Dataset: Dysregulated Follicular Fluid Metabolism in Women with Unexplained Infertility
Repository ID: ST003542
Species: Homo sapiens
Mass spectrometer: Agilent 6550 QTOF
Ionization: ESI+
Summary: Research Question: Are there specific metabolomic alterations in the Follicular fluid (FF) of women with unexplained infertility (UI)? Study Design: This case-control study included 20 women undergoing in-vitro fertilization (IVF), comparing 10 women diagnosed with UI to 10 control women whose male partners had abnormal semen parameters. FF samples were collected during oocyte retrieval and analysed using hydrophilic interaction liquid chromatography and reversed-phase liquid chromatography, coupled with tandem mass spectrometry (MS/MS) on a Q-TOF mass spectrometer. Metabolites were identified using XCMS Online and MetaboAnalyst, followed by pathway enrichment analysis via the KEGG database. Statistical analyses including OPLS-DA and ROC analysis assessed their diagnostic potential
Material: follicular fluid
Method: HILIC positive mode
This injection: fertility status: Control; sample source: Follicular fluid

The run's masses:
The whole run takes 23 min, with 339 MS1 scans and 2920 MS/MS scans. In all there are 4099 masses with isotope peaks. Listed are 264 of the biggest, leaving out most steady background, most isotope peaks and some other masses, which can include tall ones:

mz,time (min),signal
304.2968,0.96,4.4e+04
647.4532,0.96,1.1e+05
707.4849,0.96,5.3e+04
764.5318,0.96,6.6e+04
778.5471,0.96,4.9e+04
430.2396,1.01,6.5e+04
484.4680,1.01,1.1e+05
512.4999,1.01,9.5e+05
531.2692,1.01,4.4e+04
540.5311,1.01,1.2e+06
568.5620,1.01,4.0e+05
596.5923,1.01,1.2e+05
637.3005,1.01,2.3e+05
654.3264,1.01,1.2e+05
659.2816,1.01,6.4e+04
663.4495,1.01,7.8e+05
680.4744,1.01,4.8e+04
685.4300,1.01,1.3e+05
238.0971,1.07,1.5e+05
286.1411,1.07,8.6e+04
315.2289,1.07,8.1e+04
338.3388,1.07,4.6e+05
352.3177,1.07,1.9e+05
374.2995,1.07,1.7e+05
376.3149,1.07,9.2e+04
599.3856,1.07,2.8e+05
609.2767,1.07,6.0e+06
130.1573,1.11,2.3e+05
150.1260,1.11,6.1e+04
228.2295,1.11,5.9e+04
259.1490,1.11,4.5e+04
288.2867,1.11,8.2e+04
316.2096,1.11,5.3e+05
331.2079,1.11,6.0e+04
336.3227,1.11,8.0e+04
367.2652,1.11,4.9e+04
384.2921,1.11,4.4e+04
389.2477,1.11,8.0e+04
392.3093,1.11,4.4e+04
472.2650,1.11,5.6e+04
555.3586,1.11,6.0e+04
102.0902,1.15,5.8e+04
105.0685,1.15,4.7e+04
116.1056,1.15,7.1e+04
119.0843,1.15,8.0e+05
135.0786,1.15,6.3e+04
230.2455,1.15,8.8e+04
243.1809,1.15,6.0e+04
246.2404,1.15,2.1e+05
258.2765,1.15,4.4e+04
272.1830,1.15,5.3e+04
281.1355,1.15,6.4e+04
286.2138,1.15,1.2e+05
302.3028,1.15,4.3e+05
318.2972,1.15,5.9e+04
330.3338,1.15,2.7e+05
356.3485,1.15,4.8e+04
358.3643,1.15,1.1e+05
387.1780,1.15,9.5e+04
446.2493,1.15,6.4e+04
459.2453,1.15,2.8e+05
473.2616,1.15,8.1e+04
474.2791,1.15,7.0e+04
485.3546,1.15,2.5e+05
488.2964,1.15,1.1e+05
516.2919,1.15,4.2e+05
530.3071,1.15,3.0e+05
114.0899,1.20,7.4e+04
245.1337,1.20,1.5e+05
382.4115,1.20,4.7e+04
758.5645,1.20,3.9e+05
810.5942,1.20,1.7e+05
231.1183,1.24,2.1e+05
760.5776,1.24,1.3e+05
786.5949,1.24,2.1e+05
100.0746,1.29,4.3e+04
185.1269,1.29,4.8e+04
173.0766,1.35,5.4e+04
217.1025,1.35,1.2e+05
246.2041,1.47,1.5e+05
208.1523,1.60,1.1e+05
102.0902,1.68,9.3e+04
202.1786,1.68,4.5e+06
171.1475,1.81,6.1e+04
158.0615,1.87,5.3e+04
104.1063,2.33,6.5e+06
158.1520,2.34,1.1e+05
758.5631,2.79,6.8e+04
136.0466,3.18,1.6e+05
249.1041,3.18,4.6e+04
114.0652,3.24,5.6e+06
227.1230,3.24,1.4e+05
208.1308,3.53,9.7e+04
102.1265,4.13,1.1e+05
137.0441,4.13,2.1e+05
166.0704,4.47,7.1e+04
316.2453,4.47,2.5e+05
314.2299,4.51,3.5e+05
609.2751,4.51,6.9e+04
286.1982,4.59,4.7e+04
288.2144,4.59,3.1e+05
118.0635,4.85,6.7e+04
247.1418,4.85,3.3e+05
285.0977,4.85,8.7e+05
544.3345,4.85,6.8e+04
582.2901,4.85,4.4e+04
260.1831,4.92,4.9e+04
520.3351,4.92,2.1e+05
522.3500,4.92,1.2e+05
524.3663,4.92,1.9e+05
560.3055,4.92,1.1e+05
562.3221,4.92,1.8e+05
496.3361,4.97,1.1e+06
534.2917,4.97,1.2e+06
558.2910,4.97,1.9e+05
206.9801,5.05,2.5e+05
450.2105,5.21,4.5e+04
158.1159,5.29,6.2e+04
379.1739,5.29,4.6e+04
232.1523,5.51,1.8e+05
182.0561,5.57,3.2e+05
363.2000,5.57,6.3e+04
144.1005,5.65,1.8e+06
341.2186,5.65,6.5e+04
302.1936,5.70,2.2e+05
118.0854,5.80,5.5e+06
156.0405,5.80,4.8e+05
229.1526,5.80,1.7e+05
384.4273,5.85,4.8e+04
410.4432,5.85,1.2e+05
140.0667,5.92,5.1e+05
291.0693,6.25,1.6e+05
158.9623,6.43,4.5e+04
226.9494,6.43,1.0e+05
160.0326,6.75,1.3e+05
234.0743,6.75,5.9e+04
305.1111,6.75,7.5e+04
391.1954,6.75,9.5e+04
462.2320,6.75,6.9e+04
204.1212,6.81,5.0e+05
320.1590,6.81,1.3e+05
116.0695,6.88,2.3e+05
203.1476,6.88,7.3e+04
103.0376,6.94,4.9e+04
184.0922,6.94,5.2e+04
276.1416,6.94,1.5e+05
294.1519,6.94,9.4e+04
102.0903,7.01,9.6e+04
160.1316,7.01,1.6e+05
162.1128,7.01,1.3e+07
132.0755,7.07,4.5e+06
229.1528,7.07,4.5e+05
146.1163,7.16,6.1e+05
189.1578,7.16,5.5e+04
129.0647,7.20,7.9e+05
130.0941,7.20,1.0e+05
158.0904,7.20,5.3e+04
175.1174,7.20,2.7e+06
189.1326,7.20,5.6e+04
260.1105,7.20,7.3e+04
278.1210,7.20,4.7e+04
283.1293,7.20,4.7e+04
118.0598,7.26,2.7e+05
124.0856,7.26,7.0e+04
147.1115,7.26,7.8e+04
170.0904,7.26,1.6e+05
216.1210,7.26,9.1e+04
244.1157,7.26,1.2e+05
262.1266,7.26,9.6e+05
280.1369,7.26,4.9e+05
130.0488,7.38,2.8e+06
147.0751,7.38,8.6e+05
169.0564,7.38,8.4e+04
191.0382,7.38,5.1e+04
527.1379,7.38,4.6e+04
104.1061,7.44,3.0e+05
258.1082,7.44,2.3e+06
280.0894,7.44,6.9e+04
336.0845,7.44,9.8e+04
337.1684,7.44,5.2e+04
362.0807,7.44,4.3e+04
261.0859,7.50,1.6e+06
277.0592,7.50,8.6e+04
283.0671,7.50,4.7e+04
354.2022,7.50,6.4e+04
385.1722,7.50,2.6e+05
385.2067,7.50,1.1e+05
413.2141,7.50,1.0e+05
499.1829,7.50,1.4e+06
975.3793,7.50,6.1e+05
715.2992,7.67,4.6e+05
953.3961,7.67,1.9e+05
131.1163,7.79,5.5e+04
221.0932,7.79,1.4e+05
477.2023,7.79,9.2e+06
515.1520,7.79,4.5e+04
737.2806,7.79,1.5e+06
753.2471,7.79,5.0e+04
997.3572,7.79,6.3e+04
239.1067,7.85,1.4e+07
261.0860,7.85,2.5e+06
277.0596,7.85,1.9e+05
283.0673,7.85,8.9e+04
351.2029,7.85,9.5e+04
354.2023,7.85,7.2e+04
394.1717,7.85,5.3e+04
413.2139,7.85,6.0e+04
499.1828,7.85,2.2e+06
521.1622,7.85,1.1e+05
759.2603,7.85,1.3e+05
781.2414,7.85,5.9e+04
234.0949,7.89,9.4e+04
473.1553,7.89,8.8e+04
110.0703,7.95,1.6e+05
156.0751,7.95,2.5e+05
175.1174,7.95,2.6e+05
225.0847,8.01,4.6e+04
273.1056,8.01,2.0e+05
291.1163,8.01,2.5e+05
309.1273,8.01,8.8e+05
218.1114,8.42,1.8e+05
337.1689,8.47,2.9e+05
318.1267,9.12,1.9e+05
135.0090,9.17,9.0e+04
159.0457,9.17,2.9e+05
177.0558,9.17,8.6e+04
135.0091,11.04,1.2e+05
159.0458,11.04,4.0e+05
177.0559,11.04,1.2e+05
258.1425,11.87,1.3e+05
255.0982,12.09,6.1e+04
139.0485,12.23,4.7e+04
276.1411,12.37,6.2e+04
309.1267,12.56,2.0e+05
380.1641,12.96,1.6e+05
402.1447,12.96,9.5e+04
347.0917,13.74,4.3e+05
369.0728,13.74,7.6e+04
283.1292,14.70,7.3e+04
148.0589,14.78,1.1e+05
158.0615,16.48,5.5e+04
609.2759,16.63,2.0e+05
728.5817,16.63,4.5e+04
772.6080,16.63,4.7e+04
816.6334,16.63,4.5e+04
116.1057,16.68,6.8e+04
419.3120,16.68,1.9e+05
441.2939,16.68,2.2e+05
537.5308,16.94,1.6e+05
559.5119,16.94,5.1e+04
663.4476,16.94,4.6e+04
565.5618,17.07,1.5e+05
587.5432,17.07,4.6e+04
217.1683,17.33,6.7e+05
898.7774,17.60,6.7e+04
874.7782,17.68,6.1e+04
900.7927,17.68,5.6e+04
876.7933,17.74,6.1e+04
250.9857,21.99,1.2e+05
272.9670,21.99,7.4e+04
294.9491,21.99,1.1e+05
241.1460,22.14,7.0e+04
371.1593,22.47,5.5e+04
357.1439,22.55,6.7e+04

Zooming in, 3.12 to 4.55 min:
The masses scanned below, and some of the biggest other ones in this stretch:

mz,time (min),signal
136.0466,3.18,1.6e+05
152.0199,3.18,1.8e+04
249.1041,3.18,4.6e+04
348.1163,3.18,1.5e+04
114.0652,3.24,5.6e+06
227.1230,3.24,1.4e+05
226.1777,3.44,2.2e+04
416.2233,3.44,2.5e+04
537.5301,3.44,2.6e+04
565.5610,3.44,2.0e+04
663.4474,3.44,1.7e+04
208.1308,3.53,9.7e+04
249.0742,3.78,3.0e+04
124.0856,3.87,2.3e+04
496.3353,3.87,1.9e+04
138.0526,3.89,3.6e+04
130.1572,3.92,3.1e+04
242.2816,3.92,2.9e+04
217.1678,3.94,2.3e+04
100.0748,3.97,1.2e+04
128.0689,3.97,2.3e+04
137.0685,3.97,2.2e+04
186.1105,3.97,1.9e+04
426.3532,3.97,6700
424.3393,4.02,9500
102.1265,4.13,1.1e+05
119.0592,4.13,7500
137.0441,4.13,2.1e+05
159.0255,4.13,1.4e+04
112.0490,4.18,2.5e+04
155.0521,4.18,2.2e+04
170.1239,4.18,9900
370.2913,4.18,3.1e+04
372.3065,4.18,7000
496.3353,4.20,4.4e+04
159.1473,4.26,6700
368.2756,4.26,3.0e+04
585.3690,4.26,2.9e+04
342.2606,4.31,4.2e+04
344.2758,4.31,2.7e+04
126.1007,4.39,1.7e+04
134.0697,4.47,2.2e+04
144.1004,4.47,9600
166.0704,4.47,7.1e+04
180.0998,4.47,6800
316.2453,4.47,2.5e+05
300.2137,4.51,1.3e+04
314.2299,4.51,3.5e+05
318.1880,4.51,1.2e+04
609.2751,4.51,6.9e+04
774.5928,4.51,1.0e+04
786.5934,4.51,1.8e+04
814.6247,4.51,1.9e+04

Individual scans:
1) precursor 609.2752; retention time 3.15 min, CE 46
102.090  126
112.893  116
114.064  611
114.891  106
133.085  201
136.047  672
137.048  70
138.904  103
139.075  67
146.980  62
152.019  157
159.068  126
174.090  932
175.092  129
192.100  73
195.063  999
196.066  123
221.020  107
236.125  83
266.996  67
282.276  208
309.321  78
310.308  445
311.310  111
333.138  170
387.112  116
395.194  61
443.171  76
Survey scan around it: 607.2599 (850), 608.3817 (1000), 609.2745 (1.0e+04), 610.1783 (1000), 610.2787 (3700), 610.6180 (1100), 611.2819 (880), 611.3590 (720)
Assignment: Reserpine, COC(=O)C1C2CC3c4[nH]c5cc(OC)ccc5c4CCN3CC2CC(OC(=O)c2cc(OC)c(OC)c(OC)c2)C1OC or a close isomer (C33H40N2O9, [M+H]+).
Candidates for C33H40N2O9 [M+H]+, with the chance of each: 0.22 Reserpine, COC(=O)C1C2CC3c4[nH]c5cc(OC)ccc5c4CCN3CC2CC(OC(=O)c2cc(OC)c(OC)c(OC)c2)C1OC; 0.12 Methoserpidine, COC(=O)C1C2CC3c4[nH]c5ccc(OC)cc5c4CCN3CC2CC(OC(=O)c2cc(OC)c(OC)c(OC)c2)C1OC; 0.66 none of these
Assigned peaks: 395.194 C23H27N2O4+; 333.138 C14H23NO8+•; 236.125 C13H18NO3+; 195.063 C10H11O4+; 192.100 C11H14NO2+; 174.090 C11H12NO+; 139.075 C8H11O2+; 102.090 C5H12NO+

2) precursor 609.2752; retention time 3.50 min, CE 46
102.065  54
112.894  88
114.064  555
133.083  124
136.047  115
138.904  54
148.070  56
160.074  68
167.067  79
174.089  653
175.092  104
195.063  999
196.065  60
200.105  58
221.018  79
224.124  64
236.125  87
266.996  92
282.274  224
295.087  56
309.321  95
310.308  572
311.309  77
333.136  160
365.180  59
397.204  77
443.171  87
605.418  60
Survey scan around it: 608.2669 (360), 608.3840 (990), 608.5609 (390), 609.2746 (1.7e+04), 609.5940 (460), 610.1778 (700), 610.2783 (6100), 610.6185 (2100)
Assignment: Ion formula C33H41N2O9+; adduct and structure open. A better scan would help confirm this.

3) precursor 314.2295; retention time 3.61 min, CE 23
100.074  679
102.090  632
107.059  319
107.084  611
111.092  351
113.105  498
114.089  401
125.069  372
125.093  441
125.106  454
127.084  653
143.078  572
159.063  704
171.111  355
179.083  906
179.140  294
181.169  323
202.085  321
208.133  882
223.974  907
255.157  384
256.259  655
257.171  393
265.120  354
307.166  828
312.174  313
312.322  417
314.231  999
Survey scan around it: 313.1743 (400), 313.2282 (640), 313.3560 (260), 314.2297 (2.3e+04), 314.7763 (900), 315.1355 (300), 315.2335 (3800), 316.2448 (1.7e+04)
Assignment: Tentative composition C17H32NO4+. A better scan would help confirm this. Some main peaks are unassigned, so the spectrum may be mixed.

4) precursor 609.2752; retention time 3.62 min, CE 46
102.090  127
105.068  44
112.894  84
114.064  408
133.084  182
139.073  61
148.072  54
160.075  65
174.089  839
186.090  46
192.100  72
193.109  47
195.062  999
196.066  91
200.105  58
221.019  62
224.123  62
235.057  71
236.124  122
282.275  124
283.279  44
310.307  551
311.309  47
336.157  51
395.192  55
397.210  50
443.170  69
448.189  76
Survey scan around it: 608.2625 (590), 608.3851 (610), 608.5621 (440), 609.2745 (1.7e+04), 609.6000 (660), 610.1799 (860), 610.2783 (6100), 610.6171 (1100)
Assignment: Ion formula C33H41N2O9+; adduct and structure open.

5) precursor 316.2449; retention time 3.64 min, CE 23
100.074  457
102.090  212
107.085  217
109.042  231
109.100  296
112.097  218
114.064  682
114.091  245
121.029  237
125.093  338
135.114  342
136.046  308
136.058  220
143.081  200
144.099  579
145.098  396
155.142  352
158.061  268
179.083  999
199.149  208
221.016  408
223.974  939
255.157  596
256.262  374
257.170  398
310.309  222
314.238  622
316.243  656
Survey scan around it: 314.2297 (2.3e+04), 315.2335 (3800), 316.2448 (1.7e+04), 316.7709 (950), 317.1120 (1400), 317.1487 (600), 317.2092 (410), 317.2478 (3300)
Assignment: Low-mass fragments fit 114.091 C6H12NO+, 109.100 C8H13+, 107.085 C8H11+.

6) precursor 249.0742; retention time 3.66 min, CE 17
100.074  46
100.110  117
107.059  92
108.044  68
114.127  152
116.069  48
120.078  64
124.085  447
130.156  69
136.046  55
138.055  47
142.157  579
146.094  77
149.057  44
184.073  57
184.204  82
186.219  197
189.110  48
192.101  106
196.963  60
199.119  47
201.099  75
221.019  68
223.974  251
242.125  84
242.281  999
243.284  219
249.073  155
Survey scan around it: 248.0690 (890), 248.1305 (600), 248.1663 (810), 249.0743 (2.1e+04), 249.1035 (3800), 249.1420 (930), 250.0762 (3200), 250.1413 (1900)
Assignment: Low-mass fragments fit 124.085 C6H10N3+, 108.044 C6H6NO+, 107.059 C6H7N2+.

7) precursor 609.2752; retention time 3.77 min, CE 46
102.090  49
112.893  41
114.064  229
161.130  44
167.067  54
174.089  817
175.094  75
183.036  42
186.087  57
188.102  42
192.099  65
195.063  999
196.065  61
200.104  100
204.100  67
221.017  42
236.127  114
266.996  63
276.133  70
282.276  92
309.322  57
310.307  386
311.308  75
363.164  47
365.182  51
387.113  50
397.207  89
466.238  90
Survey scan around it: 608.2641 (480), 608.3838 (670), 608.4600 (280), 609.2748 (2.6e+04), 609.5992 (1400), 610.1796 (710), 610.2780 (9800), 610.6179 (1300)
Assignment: Level 3: C33H40N2O9 | [M+H]+ | Reserpine or isomer | COC(=O)C1C2CC3c4[nH]c5cc(OC)ccc5c4CCN3CC2CC(OC(=O)c2cc(OC)c(OC)c(OC)c2)C1OC. Belongs to Yohimbine alkaloids.
Assigned peaks: 397.207 C23H29N2O4+; 365.182 C22H25N2O3+; 236.127 C13H18NO3+; 204.100 C12H14NO2+; 195.063 C10H11O4+; 192.099 C11H14NO2+; 174.089 C11H12NO+

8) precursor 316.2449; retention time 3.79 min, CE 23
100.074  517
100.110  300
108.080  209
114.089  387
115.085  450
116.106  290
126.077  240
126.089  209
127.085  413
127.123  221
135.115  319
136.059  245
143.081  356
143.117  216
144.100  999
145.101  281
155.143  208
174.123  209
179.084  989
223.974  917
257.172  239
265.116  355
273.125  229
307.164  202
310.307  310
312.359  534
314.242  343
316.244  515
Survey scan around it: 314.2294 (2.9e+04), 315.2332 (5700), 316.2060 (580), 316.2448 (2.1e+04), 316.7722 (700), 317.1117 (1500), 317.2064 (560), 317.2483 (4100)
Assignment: Tentative composition C17H34NO4+. A better scan would help confirm this.

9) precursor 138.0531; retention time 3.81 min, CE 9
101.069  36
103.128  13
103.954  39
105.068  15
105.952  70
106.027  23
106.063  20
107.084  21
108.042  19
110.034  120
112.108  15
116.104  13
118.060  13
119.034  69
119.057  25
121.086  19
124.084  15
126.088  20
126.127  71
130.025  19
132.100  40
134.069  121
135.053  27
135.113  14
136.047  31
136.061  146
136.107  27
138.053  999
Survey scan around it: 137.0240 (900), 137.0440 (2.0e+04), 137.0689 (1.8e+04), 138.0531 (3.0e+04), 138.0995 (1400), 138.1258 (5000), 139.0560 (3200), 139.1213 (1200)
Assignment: Tentative composition C7H8NO2+. Possibly formed in the source.

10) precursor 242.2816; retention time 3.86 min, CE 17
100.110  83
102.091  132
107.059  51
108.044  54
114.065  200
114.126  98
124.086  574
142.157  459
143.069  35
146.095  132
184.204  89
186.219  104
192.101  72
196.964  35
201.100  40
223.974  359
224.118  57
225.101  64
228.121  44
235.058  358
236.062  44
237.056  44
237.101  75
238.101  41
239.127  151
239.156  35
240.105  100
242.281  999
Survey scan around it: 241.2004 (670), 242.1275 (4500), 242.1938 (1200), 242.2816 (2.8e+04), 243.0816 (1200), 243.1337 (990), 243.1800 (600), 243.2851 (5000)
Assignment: Tentative composition C16H36N+. Some main peaks are unassigned, so the spectrum may be mixed.

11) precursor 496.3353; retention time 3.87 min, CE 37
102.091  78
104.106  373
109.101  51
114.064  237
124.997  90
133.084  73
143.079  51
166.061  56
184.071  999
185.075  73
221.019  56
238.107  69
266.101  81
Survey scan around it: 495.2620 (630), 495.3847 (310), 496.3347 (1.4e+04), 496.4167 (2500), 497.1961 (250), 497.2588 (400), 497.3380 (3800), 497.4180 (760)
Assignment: Level 3: LPC 16:0 | C24H50NO7P | [M+H]+. Branching and the place of the chain on the backbone are not determined.
Assigned peaks: 238.107 C12H16NO4+; 221.019 C7H10O6P+; 184.071 C5H15NO4P+; 166.061 C5H13NO3P+; 109.101 C8H13+; 104.106 C5H14NO+; 102.091 C5H12NO+

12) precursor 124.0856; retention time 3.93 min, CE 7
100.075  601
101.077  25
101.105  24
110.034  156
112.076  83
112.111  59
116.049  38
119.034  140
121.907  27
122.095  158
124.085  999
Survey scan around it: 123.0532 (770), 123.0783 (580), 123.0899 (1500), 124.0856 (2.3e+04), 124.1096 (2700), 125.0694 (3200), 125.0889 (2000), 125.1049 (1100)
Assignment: Tentative composition C6H10N3+. The call may need more than this one scan.

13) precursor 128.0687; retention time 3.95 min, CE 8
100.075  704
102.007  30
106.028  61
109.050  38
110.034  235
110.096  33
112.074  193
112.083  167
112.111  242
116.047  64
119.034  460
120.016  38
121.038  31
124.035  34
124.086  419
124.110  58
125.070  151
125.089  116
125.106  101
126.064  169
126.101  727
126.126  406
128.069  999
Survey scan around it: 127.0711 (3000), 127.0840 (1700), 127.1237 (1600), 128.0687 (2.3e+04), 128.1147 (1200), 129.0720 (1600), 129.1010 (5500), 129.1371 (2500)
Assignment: Precursor loses CO to 100.075.

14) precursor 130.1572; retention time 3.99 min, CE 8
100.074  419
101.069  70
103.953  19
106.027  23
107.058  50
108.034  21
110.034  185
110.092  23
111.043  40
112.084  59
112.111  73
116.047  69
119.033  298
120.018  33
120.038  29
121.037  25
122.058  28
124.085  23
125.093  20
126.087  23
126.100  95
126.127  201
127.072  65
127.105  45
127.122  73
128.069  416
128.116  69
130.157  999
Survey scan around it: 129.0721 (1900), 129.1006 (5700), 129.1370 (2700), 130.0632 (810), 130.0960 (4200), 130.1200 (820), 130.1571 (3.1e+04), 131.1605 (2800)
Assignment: Unknown.

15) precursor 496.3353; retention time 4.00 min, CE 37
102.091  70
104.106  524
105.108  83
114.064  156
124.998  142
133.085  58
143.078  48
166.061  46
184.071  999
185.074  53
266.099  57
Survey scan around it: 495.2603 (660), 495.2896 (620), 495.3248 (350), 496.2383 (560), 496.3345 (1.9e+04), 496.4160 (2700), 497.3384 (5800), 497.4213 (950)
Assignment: [M+H]+ of LPC 16:0, C24H50NO7P (rule-based lipid annotation). The spectrum gives chain length, not branching or attachment site.
Assigned peaks: 184.071 C5H15NO4P+; 166.061 C5H13NO3P+; 124.998 C2H6O4P+; 104.106 C5H14NO+; 102.091 C5H12NO+

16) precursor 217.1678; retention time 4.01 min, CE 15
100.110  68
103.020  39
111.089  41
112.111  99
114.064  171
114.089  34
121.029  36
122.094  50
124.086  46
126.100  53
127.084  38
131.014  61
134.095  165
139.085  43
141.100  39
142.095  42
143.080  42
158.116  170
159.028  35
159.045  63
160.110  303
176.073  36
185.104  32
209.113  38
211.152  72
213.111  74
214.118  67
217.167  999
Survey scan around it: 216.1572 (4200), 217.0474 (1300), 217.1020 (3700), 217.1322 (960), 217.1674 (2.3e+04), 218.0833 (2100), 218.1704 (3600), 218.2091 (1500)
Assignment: Low-mass fragments fit 160.110 C11H14N+, 134.095 C9H12N+, 112.111 C7H14N+.

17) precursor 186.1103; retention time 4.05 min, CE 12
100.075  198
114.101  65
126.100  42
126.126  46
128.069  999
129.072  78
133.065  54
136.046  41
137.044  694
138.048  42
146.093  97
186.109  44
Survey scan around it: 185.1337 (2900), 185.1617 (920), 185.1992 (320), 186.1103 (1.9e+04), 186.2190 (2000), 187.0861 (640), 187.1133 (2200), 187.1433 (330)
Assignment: Tentative composition C9H16NO3+.
Candidates for C9H15NO3 [M+H]+, with the chance of each: 0.13 CC(=O)CC(C)NC1CCOC1=O (in silico); 0.04 CC(=O)CCN1CCCC1C(=O)O (in silico); 0.83 none of these
Assigned peaks: 186.109 precursor; 133.065 C9H9O+ (loss of 2 H2O + NH3); 128.069 C6H10NO2+ (loss of C3H6O); 100.075 C5H10NO+ (loss of C4H6O2)

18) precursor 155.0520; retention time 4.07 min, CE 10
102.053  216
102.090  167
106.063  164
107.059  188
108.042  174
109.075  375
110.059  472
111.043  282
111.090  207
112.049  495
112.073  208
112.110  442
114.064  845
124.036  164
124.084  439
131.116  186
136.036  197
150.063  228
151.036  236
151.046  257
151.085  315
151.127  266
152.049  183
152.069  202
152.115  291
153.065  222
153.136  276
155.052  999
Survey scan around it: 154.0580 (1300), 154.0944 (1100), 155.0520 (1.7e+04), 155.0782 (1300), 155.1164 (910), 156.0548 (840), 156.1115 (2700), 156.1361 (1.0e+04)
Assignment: Low-mass fragments fit 102.053 C4H8NO2+.

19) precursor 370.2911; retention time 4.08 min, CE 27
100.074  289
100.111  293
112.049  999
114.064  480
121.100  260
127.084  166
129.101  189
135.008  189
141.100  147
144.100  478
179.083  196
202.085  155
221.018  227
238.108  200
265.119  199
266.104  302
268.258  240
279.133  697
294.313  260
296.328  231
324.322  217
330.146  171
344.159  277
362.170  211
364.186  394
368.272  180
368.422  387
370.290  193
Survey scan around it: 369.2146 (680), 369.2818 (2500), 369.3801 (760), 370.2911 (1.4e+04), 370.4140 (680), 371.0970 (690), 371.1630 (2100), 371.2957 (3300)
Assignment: Low-mass fragments fit 121.100 C9H13+, 112.049 C4H6N3O+, 100.111 C6H14N+.

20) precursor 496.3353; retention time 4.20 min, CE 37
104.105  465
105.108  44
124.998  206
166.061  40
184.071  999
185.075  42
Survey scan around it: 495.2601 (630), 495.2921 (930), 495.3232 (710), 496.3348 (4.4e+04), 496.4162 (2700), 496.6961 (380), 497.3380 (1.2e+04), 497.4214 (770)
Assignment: Fragments are those of a lysophosphatidylcholine. Mass fits LPC 16:0, C24H50NO7P, as [M+H]+.
Assigned peaks: 184.071 C5H15NO4P+; 166.061 C5H13NO3P+; 104.105 C5H14NO+

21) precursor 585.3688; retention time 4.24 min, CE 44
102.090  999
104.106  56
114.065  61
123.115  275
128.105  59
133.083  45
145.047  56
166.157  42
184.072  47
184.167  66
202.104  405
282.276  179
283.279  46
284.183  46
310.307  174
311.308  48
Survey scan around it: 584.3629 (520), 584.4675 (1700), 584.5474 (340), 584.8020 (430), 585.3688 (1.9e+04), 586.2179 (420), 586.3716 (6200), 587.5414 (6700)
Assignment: Low-mass fragments fit 123.115 C9H15+, 114.065 C4H8N3O+, 104.106 C5H14NO+.

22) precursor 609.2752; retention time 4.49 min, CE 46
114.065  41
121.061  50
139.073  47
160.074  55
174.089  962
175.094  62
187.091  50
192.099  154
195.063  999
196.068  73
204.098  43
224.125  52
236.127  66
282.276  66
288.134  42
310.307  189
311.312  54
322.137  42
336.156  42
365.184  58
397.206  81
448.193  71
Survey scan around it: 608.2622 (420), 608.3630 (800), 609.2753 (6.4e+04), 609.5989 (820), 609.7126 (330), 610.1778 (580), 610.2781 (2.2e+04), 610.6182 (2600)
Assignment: C33H40N2O9, [M+H]+: Reserpine or an isomer (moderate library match). COC(=O)C1C2CC3c4[nH]c5cc(OC)ccc5c4CCN3CC2CC(OC(=O)c2cc(OC)c(OC)c(OC)c2)C1OC.
Assigned peaks: 448.193 C23H30NO8+; 365.184 C22H25N2O3+; 336.156 C21H22NO3+; 236.127 C13H18NO3+; 224.125 C12H18NO3+; 195.063 C10H11O4+; 192.099 C11H14NO2+; 174.089 C11H12NO+; 160.074 C10H10NO+

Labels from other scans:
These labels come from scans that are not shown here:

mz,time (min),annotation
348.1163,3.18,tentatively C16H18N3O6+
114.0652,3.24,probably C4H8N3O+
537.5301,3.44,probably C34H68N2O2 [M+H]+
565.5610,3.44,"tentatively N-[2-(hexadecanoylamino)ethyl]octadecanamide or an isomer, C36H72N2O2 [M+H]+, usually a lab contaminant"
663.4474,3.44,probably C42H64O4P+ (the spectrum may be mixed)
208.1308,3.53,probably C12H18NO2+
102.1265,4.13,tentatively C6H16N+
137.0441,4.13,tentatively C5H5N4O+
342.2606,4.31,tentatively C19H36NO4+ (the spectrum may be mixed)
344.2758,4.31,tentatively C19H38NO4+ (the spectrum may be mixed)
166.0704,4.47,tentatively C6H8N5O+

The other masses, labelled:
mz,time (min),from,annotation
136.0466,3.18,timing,probably [M+Na]+ of the molecule that gives 114.0652 (C4H7N3O)
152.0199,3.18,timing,probably [M+K]+ of the molecule that gives 114.0652 (C4H7N3O)
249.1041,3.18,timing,probably [2M+Na]+ of the molecule that gives 114.0652 (C4H7N3O)
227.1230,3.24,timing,probably [2M+H]+ of the molecule that gives 114.0652 (C4H7N3O)
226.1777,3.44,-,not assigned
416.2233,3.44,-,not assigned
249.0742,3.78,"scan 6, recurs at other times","not assigned (perhaps background, or a peak's tail)"
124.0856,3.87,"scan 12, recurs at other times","tentatively C6H10N3+ (perhaps background, or a peak's tail)"
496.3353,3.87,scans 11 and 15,"LPC 16:0, C24H50NO7P [M+H]+"
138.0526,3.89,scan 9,tentatively C7H8NO2+
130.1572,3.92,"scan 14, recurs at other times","not assigned (perhaps background, or a peak's tail)"
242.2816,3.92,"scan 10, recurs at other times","tentatively C16H36N+ (the spectrum may be mixed) (perhaps background, or a peak's tail)"
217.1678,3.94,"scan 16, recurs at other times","not assigned (perhaps background, or a peak's tail)"
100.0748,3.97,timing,probably an in-source fragment of the molecule that gives 186.1105 (tentatively C9H16NO3+)
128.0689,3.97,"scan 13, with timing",probably an in-source fragment of the molecule that gives 186.1105 (tentatively C9H16NO3+)
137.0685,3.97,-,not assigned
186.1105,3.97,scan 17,tentatively C9H16NO3+
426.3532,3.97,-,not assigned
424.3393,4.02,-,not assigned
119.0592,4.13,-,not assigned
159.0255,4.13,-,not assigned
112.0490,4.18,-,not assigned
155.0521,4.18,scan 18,not assigned
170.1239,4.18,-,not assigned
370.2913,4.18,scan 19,not assigned
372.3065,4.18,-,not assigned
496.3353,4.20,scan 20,"LPC 16:0, C24H50NO7P [M+H]+"
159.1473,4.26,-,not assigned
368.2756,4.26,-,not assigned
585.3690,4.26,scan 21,not assigned
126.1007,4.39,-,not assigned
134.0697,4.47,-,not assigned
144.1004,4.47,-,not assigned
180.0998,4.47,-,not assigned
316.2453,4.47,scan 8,tentatively C17H34NO4+
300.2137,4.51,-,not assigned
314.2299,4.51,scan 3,tentatively C17H32NO4+ (the spectrum may be mixed)
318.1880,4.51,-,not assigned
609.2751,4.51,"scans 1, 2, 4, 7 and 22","Reserpine or an isomer, C33H40N2O9 [M+H]+, often an added standard"
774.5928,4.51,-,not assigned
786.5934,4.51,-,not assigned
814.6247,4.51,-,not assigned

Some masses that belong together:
- At 3.24 min, 5 masses probably come from one molecule, C4H7N3O: 114.0652 [M+H]+, 136.0466 [M+Na]+, 152.0199 [M+K]+, 227.1230 [2M+H]+ and 249.1041 [2M+Na]+.